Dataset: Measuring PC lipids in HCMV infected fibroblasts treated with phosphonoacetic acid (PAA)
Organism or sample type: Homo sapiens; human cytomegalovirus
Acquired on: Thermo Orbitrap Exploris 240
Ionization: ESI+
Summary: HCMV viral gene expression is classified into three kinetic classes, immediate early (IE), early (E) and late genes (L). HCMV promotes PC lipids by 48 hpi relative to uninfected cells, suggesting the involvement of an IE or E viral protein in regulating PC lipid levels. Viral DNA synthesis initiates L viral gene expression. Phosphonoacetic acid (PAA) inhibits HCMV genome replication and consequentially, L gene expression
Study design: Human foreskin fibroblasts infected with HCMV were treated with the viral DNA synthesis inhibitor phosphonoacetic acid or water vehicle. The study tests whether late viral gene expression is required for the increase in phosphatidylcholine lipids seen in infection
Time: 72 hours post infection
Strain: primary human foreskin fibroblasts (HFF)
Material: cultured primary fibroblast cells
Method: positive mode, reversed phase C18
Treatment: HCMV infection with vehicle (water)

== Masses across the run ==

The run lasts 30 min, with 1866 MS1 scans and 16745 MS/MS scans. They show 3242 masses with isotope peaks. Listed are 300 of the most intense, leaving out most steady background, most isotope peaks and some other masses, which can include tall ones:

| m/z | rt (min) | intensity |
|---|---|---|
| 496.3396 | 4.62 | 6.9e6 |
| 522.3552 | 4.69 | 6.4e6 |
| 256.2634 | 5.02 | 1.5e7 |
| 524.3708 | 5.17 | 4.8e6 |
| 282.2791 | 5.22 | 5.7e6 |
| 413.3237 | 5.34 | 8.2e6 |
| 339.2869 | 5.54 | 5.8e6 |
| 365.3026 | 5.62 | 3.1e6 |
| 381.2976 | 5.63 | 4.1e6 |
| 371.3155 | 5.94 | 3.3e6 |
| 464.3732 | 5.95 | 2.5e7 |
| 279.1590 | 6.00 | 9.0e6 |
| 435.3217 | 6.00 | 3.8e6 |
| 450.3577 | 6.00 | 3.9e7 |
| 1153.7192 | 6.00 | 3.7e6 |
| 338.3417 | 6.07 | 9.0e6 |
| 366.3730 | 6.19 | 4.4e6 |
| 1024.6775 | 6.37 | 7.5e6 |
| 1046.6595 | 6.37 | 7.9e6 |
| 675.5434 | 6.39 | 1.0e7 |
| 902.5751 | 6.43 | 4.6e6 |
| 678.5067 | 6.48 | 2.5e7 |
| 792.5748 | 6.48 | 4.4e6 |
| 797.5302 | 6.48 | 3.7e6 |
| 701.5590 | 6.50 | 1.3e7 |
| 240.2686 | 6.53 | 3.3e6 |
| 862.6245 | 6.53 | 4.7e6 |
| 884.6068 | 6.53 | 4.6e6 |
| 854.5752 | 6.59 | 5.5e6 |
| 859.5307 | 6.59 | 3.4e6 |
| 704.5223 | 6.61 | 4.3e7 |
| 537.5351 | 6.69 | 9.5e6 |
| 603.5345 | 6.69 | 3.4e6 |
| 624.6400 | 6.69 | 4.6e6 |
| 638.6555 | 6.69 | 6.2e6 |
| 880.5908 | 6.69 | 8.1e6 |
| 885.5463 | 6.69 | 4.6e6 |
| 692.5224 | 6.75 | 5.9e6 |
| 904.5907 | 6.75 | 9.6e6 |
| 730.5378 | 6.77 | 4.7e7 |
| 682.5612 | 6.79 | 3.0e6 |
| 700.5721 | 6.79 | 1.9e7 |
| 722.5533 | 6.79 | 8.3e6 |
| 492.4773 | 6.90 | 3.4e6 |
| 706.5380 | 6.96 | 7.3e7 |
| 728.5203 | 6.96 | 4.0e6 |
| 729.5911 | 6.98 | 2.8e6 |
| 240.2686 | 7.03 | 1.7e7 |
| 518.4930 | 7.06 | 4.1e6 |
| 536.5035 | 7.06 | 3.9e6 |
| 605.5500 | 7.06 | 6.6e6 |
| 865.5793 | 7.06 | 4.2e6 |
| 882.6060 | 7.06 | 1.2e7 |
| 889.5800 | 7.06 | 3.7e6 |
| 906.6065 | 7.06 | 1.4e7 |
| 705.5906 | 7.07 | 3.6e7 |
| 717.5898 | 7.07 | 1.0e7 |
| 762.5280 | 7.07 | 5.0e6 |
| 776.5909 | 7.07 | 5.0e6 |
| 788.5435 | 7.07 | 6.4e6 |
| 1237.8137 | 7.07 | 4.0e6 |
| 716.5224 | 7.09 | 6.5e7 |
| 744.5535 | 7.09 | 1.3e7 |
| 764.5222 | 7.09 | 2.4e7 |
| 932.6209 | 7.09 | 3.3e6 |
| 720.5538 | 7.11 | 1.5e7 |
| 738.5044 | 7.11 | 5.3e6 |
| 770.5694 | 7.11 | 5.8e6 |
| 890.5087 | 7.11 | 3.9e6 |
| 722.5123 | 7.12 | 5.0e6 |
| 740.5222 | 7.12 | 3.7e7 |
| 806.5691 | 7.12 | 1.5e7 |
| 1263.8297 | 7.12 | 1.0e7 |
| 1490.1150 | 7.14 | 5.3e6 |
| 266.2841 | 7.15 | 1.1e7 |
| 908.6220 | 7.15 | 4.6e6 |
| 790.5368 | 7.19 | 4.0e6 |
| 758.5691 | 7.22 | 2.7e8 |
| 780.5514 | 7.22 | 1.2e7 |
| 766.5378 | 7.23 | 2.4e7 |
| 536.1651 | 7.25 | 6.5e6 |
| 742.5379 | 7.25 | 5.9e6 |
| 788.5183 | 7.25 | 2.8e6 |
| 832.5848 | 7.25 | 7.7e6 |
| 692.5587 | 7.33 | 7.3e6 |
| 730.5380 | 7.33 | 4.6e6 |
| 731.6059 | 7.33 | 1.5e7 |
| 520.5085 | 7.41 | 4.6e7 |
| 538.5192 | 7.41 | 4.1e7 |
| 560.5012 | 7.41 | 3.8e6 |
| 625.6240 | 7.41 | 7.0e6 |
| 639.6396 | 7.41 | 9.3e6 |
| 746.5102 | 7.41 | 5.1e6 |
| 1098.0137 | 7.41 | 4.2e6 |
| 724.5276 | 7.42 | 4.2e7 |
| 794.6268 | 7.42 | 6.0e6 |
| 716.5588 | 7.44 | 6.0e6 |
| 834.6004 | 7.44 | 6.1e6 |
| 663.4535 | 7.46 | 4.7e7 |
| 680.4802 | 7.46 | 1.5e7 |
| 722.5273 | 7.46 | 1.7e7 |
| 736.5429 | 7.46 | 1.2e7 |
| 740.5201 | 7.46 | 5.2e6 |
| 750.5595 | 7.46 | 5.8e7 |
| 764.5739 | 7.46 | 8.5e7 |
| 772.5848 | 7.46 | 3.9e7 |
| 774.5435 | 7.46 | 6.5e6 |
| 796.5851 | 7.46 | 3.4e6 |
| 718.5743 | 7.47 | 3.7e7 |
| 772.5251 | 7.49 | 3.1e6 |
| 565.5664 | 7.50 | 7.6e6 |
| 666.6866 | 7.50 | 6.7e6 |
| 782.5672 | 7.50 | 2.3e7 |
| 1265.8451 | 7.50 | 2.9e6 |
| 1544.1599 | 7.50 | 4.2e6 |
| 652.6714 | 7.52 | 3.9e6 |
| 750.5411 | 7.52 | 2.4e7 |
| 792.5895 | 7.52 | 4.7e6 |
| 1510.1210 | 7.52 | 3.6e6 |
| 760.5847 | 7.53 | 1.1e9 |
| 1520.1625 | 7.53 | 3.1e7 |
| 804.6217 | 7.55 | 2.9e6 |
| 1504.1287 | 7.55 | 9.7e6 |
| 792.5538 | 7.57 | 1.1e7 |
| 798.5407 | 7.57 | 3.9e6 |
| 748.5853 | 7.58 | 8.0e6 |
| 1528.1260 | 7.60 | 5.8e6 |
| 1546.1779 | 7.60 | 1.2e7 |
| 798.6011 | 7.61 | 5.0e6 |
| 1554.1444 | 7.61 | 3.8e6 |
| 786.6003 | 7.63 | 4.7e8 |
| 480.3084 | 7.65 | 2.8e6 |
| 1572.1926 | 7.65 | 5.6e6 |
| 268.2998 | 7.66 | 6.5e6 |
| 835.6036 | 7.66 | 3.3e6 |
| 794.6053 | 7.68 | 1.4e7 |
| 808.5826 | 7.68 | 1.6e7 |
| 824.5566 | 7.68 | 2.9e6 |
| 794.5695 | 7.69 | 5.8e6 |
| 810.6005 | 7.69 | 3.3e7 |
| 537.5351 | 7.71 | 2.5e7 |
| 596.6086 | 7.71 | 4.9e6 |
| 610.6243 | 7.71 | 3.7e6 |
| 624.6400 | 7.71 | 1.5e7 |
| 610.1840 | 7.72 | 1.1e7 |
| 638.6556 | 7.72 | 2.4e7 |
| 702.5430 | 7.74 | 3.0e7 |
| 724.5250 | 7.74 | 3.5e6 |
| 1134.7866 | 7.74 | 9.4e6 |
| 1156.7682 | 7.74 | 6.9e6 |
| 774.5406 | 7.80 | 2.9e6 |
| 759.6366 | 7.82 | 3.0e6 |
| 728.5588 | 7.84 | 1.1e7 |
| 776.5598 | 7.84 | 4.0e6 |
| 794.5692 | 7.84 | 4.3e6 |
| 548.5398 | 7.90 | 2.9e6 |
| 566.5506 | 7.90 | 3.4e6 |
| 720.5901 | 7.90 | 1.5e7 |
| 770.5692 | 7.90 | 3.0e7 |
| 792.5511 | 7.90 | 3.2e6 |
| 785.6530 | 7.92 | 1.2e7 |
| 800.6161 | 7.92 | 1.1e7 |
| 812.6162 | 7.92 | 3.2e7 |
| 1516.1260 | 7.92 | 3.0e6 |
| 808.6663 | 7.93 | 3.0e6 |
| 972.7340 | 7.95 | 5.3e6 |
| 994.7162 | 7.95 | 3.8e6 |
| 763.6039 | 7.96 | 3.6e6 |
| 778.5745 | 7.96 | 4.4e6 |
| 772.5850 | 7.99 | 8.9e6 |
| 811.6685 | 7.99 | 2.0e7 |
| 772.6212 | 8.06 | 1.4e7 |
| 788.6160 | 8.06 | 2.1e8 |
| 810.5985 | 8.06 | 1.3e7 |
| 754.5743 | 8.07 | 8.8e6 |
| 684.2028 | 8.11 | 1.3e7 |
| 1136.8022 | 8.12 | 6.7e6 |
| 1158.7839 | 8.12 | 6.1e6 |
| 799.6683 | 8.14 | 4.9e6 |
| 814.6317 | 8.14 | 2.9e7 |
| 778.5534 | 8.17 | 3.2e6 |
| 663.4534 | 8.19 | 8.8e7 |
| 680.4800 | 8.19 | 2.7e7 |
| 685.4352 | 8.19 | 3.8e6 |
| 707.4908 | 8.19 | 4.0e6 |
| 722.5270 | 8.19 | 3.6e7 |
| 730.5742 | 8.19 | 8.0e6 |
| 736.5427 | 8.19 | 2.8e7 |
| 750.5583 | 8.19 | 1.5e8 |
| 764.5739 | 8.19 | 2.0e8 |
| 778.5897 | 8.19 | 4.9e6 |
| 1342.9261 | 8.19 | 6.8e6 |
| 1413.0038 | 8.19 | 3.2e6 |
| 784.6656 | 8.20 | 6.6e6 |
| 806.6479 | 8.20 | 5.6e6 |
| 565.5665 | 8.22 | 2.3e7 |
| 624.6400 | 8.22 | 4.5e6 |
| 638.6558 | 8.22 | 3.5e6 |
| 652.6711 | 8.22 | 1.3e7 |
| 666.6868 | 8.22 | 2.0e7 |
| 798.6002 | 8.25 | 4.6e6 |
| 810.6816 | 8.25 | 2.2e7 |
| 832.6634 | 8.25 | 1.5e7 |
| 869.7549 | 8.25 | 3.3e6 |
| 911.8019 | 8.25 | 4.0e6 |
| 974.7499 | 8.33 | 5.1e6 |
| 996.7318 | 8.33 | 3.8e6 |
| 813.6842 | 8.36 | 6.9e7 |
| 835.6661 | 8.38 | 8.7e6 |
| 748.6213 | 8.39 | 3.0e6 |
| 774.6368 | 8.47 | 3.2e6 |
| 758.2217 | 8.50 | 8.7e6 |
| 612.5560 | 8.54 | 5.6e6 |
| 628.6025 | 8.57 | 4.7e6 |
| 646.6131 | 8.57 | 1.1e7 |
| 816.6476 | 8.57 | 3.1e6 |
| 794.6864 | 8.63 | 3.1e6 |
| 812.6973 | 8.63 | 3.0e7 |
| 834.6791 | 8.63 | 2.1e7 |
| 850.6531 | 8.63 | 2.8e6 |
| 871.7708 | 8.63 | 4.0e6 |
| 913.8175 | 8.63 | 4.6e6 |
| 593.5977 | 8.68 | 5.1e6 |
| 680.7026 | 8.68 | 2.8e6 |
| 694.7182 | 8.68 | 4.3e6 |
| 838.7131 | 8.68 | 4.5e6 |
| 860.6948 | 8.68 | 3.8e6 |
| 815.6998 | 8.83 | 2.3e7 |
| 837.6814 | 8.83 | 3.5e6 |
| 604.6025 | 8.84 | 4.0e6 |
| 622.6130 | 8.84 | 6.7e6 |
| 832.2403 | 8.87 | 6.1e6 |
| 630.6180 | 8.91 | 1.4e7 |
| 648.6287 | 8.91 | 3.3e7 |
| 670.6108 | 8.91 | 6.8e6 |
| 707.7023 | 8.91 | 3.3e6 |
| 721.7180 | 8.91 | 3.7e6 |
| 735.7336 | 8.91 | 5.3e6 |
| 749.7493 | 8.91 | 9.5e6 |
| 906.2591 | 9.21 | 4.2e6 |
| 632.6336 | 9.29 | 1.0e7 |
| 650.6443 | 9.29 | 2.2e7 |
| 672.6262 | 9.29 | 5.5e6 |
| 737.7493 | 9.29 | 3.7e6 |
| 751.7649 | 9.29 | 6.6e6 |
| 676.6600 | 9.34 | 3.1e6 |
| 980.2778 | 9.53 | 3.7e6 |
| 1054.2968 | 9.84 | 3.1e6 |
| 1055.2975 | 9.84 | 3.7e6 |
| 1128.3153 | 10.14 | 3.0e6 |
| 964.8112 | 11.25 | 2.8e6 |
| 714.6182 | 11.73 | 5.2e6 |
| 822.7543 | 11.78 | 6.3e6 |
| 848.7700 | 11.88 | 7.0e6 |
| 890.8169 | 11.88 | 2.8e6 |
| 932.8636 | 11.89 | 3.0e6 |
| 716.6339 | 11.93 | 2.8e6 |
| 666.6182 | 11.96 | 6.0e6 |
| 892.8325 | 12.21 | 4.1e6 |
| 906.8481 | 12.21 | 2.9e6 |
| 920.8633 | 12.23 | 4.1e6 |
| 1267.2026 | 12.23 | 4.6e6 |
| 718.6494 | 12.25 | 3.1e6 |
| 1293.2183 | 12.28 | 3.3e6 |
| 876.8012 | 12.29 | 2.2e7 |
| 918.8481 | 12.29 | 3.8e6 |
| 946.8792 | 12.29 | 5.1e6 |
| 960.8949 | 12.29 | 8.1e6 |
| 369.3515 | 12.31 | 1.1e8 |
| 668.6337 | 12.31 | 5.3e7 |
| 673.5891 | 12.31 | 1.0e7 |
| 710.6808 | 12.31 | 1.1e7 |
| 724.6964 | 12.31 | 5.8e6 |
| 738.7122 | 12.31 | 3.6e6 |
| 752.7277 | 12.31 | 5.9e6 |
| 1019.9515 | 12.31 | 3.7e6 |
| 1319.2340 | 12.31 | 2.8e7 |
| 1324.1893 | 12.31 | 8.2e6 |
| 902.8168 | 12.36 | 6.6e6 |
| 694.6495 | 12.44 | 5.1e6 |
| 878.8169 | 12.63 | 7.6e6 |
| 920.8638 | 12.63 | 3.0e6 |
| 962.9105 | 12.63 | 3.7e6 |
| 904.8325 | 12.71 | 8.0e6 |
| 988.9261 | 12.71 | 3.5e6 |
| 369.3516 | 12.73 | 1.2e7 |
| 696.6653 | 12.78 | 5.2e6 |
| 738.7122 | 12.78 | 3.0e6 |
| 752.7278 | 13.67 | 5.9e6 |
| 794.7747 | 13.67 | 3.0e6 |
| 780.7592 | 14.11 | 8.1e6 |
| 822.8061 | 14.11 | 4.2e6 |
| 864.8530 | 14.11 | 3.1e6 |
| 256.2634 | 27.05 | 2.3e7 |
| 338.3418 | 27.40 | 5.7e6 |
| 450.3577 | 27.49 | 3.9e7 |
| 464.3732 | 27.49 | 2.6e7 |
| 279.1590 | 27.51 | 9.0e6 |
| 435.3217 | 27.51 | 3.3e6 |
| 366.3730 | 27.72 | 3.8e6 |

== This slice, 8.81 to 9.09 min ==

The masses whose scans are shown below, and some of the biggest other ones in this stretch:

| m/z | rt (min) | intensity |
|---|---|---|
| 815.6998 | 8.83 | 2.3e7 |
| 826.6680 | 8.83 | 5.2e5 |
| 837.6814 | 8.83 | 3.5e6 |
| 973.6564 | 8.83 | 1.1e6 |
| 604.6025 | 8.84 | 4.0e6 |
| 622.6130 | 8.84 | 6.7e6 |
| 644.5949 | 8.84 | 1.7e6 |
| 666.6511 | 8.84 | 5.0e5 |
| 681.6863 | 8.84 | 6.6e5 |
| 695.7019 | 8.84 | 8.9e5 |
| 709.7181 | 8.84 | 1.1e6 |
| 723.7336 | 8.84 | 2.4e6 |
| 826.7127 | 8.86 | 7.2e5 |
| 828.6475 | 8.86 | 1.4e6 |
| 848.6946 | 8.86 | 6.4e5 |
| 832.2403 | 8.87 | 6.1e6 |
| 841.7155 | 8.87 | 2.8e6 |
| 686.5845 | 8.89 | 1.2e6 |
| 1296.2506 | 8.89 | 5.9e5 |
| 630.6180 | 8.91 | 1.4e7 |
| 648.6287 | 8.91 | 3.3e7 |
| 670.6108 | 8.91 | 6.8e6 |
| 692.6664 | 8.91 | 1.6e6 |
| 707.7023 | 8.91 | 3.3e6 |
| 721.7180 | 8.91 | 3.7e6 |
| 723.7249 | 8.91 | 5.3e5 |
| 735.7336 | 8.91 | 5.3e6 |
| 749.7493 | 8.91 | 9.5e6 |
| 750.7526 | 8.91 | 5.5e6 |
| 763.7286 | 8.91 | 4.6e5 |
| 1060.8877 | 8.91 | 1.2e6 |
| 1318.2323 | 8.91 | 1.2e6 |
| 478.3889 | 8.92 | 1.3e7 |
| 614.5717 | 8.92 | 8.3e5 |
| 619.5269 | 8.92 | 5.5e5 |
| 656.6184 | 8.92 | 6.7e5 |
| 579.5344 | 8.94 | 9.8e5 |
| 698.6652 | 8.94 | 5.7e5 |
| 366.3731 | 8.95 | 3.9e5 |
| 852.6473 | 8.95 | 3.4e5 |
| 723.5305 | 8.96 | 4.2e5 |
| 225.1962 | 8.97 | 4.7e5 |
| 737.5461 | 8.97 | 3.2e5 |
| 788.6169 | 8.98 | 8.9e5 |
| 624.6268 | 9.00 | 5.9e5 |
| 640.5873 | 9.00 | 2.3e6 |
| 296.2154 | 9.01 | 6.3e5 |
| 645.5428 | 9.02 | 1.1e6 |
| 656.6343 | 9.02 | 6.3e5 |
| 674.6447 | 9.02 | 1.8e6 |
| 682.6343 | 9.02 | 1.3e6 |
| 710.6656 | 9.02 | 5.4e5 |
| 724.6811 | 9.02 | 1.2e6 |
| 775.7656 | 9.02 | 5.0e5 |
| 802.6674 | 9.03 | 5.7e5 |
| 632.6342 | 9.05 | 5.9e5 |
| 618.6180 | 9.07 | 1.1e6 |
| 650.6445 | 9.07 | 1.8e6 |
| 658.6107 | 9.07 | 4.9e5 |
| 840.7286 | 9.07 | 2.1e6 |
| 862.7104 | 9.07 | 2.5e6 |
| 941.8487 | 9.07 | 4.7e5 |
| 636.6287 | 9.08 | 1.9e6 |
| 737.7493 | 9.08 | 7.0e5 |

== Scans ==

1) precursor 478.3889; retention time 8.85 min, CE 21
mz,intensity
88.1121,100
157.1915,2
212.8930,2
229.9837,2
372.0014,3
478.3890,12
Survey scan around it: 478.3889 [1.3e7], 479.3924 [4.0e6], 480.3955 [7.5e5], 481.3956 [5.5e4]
Ion formula C29H52NO4+; adduct and structure open. Estimated probability 0.93. Likely class: Steroids and steroid derivatives.
Peak assignments:
- 88.1121: C5H14N+
- 478.3890: C29H52NO4+ precursor

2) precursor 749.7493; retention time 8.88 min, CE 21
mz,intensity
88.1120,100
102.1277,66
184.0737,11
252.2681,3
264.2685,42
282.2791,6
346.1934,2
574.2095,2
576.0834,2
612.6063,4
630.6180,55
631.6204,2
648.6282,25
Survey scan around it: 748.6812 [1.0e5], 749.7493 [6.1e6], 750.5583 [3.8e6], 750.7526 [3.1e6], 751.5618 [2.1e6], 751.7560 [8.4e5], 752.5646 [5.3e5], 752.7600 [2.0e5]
Formula candidates: C48H97N2O3+, score 0.50. If right, neutral C48H96N2O3, [M+H]+. Under C48H97N2O3+: fragment formulas: 648.6282 C42H82NO3+, 282.2791 C18H36NO+, 264.2685 C18H34N+, 102.1277 C6H16N+, 88.1120 C5H14N+. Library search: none.

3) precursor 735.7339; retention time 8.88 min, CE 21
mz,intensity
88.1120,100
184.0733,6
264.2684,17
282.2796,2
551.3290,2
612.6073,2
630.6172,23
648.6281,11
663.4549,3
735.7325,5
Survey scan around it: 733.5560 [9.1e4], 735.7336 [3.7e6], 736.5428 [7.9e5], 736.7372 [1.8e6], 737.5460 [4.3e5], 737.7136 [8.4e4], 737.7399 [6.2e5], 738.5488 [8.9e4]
Formula candidates: C47H95N2O3+, score 0.55. If right, neutral C47H94N2O3, [M+H]+. Under C47H95N2O3+: assigned product ions: 648.6281 C42H82NO3+, 264.2684 C18H34N+, 88.1120 C5H14N+. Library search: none.

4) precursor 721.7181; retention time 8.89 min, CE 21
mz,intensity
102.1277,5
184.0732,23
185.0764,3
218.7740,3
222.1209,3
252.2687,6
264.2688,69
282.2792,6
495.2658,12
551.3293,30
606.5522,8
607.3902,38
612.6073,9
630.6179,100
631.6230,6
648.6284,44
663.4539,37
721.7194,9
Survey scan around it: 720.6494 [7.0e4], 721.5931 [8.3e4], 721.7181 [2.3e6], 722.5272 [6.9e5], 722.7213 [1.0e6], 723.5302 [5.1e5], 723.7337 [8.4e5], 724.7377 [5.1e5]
Formula candidates: C46H93N2O3+, score 0.12. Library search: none.

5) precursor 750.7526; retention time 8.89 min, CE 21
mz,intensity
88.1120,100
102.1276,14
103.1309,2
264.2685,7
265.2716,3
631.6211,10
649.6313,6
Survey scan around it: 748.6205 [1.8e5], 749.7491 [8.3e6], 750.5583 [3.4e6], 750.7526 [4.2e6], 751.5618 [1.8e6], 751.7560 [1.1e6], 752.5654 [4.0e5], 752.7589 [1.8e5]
No formula scored well. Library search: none.

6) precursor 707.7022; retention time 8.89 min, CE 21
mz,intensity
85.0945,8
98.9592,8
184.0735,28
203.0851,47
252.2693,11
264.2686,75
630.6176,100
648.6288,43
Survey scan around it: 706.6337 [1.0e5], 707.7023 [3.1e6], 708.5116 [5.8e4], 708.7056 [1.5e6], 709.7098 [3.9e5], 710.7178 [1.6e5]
A weak lead: Cer 45:2;O2, C45H87NO3, [M+NH4]+. Estimated probability 0.53.
Peak assignments:
- 252.2693: C17H34N+
- 264.2686: C18H34N+
- 630.6176: C42H80NO2+
- 648.6288: C42H82NO3+ loss of C3H9N

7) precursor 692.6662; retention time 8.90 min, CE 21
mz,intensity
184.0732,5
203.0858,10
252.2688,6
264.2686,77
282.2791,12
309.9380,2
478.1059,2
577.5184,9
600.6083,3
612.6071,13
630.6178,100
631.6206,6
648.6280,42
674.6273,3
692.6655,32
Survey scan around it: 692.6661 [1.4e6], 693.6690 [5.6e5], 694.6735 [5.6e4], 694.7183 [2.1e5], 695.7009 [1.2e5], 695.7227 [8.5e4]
Likely inorganic or metal-containing ion. Estimated probability 0.80.

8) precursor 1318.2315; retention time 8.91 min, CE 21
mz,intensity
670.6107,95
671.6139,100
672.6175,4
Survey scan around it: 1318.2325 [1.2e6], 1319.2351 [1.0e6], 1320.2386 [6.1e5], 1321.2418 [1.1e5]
Ion formula probably C84H162N2NaO6+. Another ion of the same compound would help confirm this. Much of the strong signal is not assigned to this ion.

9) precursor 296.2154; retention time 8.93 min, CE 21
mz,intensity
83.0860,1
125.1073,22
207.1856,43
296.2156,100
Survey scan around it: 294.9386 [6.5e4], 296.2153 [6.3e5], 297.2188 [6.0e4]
Formula candidates: C16H30N3S+, score 0.79. Under C16H30N3S+: fragment formulas: 207.1856 C13H23N2+, 125.1073 C7H13N2+. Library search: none.

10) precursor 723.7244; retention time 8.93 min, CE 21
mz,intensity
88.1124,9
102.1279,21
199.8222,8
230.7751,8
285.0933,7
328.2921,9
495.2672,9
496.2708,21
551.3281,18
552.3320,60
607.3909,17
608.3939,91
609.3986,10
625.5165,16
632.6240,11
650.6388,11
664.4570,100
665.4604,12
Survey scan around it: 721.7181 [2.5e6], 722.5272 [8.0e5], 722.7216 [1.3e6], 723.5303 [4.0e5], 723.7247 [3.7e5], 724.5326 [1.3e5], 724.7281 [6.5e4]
No formula scored well. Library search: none. The spectrum may be mixed.

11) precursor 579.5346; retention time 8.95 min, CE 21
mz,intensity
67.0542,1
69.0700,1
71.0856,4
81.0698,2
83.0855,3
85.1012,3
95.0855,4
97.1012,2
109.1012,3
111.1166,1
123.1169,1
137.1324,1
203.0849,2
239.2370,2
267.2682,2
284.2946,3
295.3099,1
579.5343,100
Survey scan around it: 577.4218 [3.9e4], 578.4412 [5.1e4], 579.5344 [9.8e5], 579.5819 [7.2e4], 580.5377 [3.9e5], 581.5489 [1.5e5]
Ion formula probably C37H71O4+. Estimated probability 0.59.
Peak assignments:
- 67.0542: C5H7+
- 69.0700: C5H9+
- 71.0856: C5H11+
- 81.0698: C6H9+
- 83.0855: C6H11+
- 85.1012: C6H13+
- 95.0855: C7H11+
- 97.1012: C7H13+
- 109.1012: C8H13+
- 111.1166: C8H15+
- 123.1169: C9H15+
- 137.1324: C10H17+
- 239.2370: C16H31O+
- 267.2682: C18H35O+
- 579.5343: C37H71O4+ precursor

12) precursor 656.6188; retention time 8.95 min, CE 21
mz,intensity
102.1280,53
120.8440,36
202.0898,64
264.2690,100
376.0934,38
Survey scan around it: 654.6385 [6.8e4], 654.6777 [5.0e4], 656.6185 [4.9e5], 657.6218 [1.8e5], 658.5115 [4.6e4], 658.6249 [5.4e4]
Ion formula probably C40H82NO5+. Estimated probability 0.52.
Peak assignments:
- 102.1280: C6H16N+
- 264.2690: C18H34N+

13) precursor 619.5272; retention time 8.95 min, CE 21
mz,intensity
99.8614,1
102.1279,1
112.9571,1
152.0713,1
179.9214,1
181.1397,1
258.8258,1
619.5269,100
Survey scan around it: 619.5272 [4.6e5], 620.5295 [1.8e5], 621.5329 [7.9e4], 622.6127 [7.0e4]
Ion formula C37H72NaO5+; adduct and structure open. Another ion of the same compound would help confirm this.

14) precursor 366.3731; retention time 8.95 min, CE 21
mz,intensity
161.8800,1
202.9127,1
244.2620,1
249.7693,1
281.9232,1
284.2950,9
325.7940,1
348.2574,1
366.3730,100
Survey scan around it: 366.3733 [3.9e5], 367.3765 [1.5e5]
Ion formula probably C24H48NO+. Estimated probability 0.80.
Structure candidates for C24H47NO [M+H]+, most likely first:
- N-cyclohexyloctadecanamide, CCCCCCCCCCCCCCCCCC(=O)NC1CCCCC1: 12%
- other: 88%
Peak assignments:
- 284.2950: C18H38NO+ loss of C6H10
- 366.3730: C24H48NO+ precursor

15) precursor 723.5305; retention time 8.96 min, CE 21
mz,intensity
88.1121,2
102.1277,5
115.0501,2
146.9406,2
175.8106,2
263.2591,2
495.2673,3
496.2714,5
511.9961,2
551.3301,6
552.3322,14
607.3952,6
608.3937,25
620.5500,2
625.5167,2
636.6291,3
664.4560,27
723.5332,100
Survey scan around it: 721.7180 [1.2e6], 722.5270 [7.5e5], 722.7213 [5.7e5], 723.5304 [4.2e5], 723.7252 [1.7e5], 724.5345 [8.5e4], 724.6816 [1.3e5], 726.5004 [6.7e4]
Precursor loses C3H9N to 664.4560. No formula scored well. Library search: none.

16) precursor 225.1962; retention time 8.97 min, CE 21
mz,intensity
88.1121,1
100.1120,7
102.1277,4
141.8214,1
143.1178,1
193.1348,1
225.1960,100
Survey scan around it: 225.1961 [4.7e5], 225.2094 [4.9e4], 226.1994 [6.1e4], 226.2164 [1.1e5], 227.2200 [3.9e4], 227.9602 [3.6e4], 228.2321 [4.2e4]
[M+H]+ of C13H24N2O: Dicyclohexylurea, O=C(NC1CCCCC1)NC1CCCCC1. Estimated probability 0.92. Likely class: Organic carbonic acids and derivatives.
Structure candidates for C13H24N2O [M+H]+, most likely first:
- Dicyclohexylurea, O=C(NC1CCCCC1)NC1CCCCC1: 92%
- other: 8%
Peak assignments:
- 88.1121: C5H14N+ loss of C8H11NO
- 100.1120: C6H14N+ (piece *NC1CCCCC1)
- 102.1277: C6H16N+ loss of C7H9NO
- 143.1178: C7H15N2O+ (piece *NC(=O)NC1CCCCC1)
- 225.1960: C13H25N2O+ precursor

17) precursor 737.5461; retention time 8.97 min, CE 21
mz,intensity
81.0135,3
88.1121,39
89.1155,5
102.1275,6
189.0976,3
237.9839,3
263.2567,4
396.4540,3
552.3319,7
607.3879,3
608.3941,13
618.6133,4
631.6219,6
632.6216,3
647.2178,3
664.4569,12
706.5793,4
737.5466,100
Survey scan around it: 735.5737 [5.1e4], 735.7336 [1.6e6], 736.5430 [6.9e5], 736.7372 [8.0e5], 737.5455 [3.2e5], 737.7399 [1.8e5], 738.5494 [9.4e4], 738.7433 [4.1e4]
Formula candidates: C45H73N2O6+, score 0.08. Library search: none.

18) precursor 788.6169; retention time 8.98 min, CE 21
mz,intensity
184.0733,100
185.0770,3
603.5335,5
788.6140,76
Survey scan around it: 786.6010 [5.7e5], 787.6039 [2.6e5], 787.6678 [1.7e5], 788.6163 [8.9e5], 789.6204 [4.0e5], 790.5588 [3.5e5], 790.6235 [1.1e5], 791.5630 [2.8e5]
Lipid PC 36:1 (C44H86NO8P, [M+H]+); chains and positions are not fixed. Estimated probability 0.92.
Peak assignments:
- 184.0733: C5H15NO4P+
- 603.5335: C39H71O4+
- 788.6140: C44H87NO8P+ precursor

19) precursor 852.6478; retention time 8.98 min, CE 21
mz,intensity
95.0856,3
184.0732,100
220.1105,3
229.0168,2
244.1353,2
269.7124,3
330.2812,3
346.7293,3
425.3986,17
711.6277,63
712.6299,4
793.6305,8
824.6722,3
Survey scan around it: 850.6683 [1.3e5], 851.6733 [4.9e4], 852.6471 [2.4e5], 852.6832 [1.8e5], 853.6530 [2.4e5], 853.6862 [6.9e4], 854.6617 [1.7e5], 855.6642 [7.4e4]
Ion formula C49H91NO8P+; adduct and structure open. Estimated probability 1.00. Likely class: Glycerophospholipids.
Peak assignments:
- 184.0732: C5H15NO4P+
- 425.3986: C27H53O3+
- 711.6277: C47H83O4+ loss of C2H8NO4P

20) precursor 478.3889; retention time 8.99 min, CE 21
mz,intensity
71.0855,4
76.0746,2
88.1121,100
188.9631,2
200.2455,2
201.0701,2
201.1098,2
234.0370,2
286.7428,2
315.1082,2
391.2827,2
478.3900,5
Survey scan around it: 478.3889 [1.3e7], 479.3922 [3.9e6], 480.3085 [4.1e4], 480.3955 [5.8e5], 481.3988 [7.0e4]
Ion formula probably C29H52NO4+. Estimated probability 0.78.
Peak assignments:
- 71.0855: C5H11+
- 88.1121: C5H14N+
- 478.3900: C29H52NO4+ precursor

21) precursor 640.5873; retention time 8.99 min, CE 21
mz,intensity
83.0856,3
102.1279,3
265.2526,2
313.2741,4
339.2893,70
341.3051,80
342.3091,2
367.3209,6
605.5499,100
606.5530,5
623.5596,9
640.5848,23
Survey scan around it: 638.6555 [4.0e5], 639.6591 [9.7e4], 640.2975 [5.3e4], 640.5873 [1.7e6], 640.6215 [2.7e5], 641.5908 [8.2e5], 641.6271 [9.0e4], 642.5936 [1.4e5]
DG 18:0_18:1, C39H74O5, [M+NH4]+; diacylglycerol by its class-specific fragments.
Peak assignments:
- 339.2893: C21H39O3+
- 341.3051: C21H41O3+
- 367.3209: C23H43O3+
- 605.5499: C39H73O4+ loss of H2O + NH3
- 623.5596: C39H75O5+ loss of NH3
- 640.5848: C39H78NO5+ precursor

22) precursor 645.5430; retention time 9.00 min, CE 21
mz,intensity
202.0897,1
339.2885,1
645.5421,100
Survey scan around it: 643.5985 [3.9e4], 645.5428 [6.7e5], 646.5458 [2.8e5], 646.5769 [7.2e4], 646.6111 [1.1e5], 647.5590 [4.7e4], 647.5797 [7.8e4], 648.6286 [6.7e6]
Appears at about the same time as scan 21, and together they fit one molecule, C39H74O5, as [M+NH4]+ there and [M+Na]+ here. That would make the ion C39H74NaO5+.
Peak assignments:
- 339.2885: C21H39O3+
- 645.5421: C39H74NaO5+ precursor

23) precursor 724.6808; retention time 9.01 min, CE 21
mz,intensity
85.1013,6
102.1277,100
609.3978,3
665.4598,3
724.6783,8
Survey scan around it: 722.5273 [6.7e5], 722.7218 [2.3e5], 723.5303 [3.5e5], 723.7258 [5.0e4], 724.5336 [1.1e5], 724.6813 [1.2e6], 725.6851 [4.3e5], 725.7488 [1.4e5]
Ion formula probably C45H90NO5+. Estimated probability 0.70.
Peak assignments:
- 85.1013: C6H13+
- 724.6783: C45H90NO5+ precursor

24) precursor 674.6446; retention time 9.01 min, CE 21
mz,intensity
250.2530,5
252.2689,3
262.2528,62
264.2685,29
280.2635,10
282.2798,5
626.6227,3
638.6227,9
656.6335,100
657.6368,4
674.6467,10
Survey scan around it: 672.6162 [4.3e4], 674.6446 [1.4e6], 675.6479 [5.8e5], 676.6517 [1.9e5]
A weak lead: Cer 44:3;O2, C44H83NO3, [M+H]+. Estimated probability 0.53.
Peak assignments:
- 250.2530: C17H32N+
- 262.2528: C18H32N+
- 264.2685: C18H34N+
- 280.2635: C18H34NO+
- 282.2798: C18H36NO+
- 638.6227: C44H80NO+ loss of 2 H2O
- 656.6335: C44H82NO2+ loss of H2O
- 674.6467: C44H84NO3+ precursor

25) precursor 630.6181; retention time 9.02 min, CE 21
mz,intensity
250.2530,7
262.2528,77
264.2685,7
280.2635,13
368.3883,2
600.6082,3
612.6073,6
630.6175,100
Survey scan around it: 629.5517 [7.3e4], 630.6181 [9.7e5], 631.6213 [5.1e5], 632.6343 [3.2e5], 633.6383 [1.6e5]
Ion formula C42H80NO2+; adduct and structure open. Estimated probability 1.00. Likely class: Fatty Acyls.
Peak assignments:
- 250.2530: C17H32N+
- 262.2528: C18H32N+
- 264.2685: C18H34N+
- 280.2635: C18H34NO+
- 612.6073: C42H78NO+ loss of H2O
- 630.6175: C42H80NO2+ precursor

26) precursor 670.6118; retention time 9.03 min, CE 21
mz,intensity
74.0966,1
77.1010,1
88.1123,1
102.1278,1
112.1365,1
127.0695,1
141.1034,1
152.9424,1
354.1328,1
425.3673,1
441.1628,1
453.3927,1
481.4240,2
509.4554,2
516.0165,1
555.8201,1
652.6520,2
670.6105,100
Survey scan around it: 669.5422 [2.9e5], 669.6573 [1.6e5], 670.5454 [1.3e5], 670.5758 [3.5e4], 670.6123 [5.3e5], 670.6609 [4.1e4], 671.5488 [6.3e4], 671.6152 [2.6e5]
Ion formula C42H81NNaO3+; adduct and structure open. Another ion of the same compound would help confirm this.

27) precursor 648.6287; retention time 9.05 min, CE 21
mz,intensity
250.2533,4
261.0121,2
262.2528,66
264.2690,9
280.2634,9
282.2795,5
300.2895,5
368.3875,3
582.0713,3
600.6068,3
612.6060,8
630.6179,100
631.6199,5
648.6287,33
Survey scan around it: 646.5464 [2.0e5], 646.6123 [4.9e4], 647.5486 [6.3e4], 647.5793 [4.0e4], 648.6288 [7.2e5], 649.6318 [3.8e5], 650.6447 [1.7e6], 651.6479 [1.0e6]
Elutes with scan 26, and together they fit one molecule, C42H81NO3, as [M+Na]+ there and [M+H]+ here. So this ion is probably C42H82NO3+.
Peak assignments:
- 250.2533: C17H32N+
- 262.2528: C18H32N+
- 264.2690: C18H34N+
- 280.2634: C18H34NO+
- 282.2795: C18H36NO+
- 300.2895: C18H38NO2+
- 612.6060: C42H78NO+ loss of 2 H2O
- 630.6179: C42H80NO2+ loss of H2O
- 648.6287: C42H82NO3+ precursor

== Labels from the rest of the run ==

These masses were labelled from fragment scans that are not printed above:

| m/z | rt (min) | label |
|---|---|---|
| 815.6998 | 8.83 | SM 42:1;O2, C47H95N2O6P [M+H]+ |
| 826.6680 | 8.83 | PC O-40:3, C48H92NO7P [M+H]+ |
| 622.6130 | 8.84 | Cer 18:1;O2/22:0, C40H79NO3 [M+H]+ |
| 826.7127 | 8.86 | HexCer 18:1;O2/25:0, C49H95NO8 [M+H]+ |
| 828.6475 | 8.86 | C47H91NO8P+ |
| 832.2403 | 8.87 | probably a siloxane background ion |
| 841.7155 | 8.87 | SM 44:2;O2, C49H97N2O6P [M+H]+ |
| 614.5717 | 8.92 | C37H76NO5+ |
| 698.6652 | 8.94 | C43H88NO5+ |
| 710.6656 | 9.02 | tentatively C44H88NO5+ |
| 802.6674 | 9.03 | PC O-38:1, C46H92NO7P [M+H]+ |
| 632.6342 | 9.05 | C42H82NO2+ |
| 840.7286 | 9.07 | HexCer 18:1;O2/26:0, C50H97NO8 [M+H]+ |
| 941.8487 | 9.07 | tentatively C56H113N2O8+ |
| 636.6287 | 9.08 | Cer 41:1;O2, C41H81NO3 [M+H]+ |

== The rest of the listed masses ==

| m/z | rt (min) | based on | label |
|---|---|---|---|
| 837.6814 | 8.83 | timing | probably [M+Na]+ of the molecule that gives 815.6998 (SM 42:1;O2) |
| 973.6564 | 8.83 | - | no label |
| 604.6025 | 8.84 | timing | probably [M+H-H2O]+ of the molecule that gives 622.6130 (Cer 18:1;O2/22:0) |
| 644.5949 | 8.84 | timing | probably [M+Na]+ of the molecule that gives 622.6130 (Cer 18:1;O2/22:0) |
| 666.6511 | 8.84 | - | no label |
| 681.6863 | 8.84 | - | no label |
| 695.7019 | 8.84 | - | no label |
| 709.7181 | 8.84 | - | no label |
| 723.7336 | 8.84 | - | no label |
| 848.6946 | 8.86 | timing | probably [M+Na]+ of the molecule that gives 826.7127 (HexCer 18:1;O2/25:0) |
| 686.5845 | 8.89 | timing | probably [M+K]+ of the molecule that gives 648.6287 (C42H81NO3) |
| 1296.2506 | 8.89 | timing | probably [2M+H]+ of the molecule that gives 648.6287 (C42H81NO3) |
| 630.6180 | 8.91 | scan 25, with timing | probably [M+H-H2O]+ of the molecule that gives 648.6287 (C42H81NO3) |
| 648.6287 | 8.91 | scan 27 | C42H82NO3+, which with 670.6108, 686.5845, 630.6180, 1296.2506 and 1318.2323 fits [M+H]+ of C42H81NO3 |
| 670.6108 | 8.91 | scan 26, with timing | probably [M+Na]+ of the molecule that gives 648.6287 (C42H81NO3) |
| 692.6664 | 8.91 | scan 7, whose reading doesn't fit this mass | no label |
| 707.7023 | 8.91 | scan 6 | tentatively Cer 45:2;O2, C45H87NO3 [M+NH4]+ |
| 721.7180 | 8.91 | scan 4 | no label |
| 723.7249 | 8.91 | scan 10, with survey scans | probably an isotope peak of 721.7180 |
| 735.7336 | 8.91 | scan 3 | no label |
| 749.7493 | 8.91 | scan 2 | no label |
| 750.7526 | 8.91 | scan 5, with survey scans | probably an isotope peak of 749.7493 |
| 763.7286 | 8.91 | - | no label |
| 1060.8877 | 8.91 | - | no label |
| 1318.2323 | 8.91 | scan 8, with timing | probably [2M+Na]+ of the molecule that gives 648.6287 (C42H81NO3) |
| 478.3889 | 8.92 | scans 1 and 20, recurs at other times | C29H52NO4+ (perhaps background, or a peak's tail) |
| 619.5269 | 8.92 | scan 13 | probably C37H72NaO5+ |
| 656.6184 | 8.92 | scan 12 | tentatively C40H82NO5+ |
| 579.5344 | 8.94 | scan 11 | tentatively C37H71O4+ |
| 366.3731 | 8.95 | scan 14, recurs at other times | tentatively C24H48NO+ (perhaps background, or a peak's tail) |
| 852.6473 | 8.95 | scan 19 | C49H91NO8P+ |
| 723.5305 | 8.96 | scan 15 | no label |
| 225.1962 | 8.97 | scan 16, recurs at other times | Dicyclohexylurea, C13H24N2O [M+H]+, usually a lab contaminant (perhaps background, or a peak's tail) |
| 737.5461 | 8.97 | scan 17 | no label |
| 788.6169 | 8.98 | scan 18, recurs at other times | PC 36:1, C44H86NO8P [M+H]+ (perhaps background, or a peak's tail) |
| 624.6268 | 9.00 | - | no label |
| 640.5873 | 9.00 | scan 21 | DG 18:0_18:1, C39H74O5 [M+NH4]+ |
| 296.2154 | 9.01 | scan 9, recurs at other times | no label (perhaps background, or a peak's tail) |
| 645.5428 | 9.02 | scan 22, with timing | probably [M+Na]+ of the molecule that gives 640.5873 (DG 18:0_18:1) |
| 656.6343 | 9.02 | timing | probably [M+H-H2O]+ of the molecule that gives 674.6447 (tentatively Cer 44:3;O2) |
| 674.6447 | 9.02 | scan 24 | tentatively Cer 44:3;O2, C44H83NO3 [M+H]+ |
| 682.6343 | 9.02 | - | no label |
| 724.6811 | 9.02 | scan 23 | tentatively C45H90NO5+ |
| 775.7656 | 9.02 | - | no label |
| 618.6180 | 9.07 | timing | probably [M+H-H2O]+ of the molecule that gives 636.6287 (Cer 41:1;O2) |
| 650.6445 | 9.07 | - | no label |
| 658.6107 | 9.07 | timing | probably [M+Na]+ of the molecule that gives 636.6287 (Cer 41:1;O2) |
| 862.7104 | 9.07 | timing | probably [M+Na]+ of the molecule that gives 840.7286 (HexCer 18:1;O2/26:0) |
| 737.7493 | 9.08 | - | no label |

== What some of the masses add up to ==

- At 8.83 min, 2 masses probably come from one molecule, SM 42:1;O2 (C47H95N2O6P): 815.6998 [M+H]+ and 837.6814 [M+Na]+.
- At 8.84 min, 3 masses probably come from one molecule, Cer 18:1;O2/22:0 (C40H79NO3): 622.6130 [M+H]+, 644.5949 [M+Na]+ and 604.6025 [M+H-H2O]+.
- At 8.86 min, 2 masses probably come from one molecule, HexCer 18:1;O2/25:0 (C49H95NO8): 826.7127 [M+H]+ and 848.6946 [M+Na]+.
- At 8.91 min, 6 masses probably come from one molecule, C42H81NO3: 648.6287 [M+H]+, 670.6108 [M+Na]+, 686.5845 [M+K]+, 630.6180 [M+H-H2O]+, 1296.2506 [2M+H]+ and 1318.2323 [2M+Na]+.
- At 9.00 min, 2 masses probably come from one molecule, DG 18:0_18:1 (C39H74O5): 640.5873 [M+NH4]+ and 645.5428 [M+Na]+.
- At 9.02 min, 2 masses probably come from one molecule, tentatively Cer 44:3;O2 (C44H83NO3): 674.6447 [M+H]+ and 656.6343 [M+H-H2O]+.
- At 9.07 min, 2 masses probably come from one molecule, HexCer 18:1;O2/26:0 (C50H97NO8): 840.7286 [M+H]+ and 862.7104 [M+Na]+.
- At 9.08 min, 3 masses probably come from one molecule, Cer 41:1;O2 (C41H81NO3): 636.6287 [M+H]+, 658.6107 [M+Na]+ and 618.6180 [M+H-H2O]+.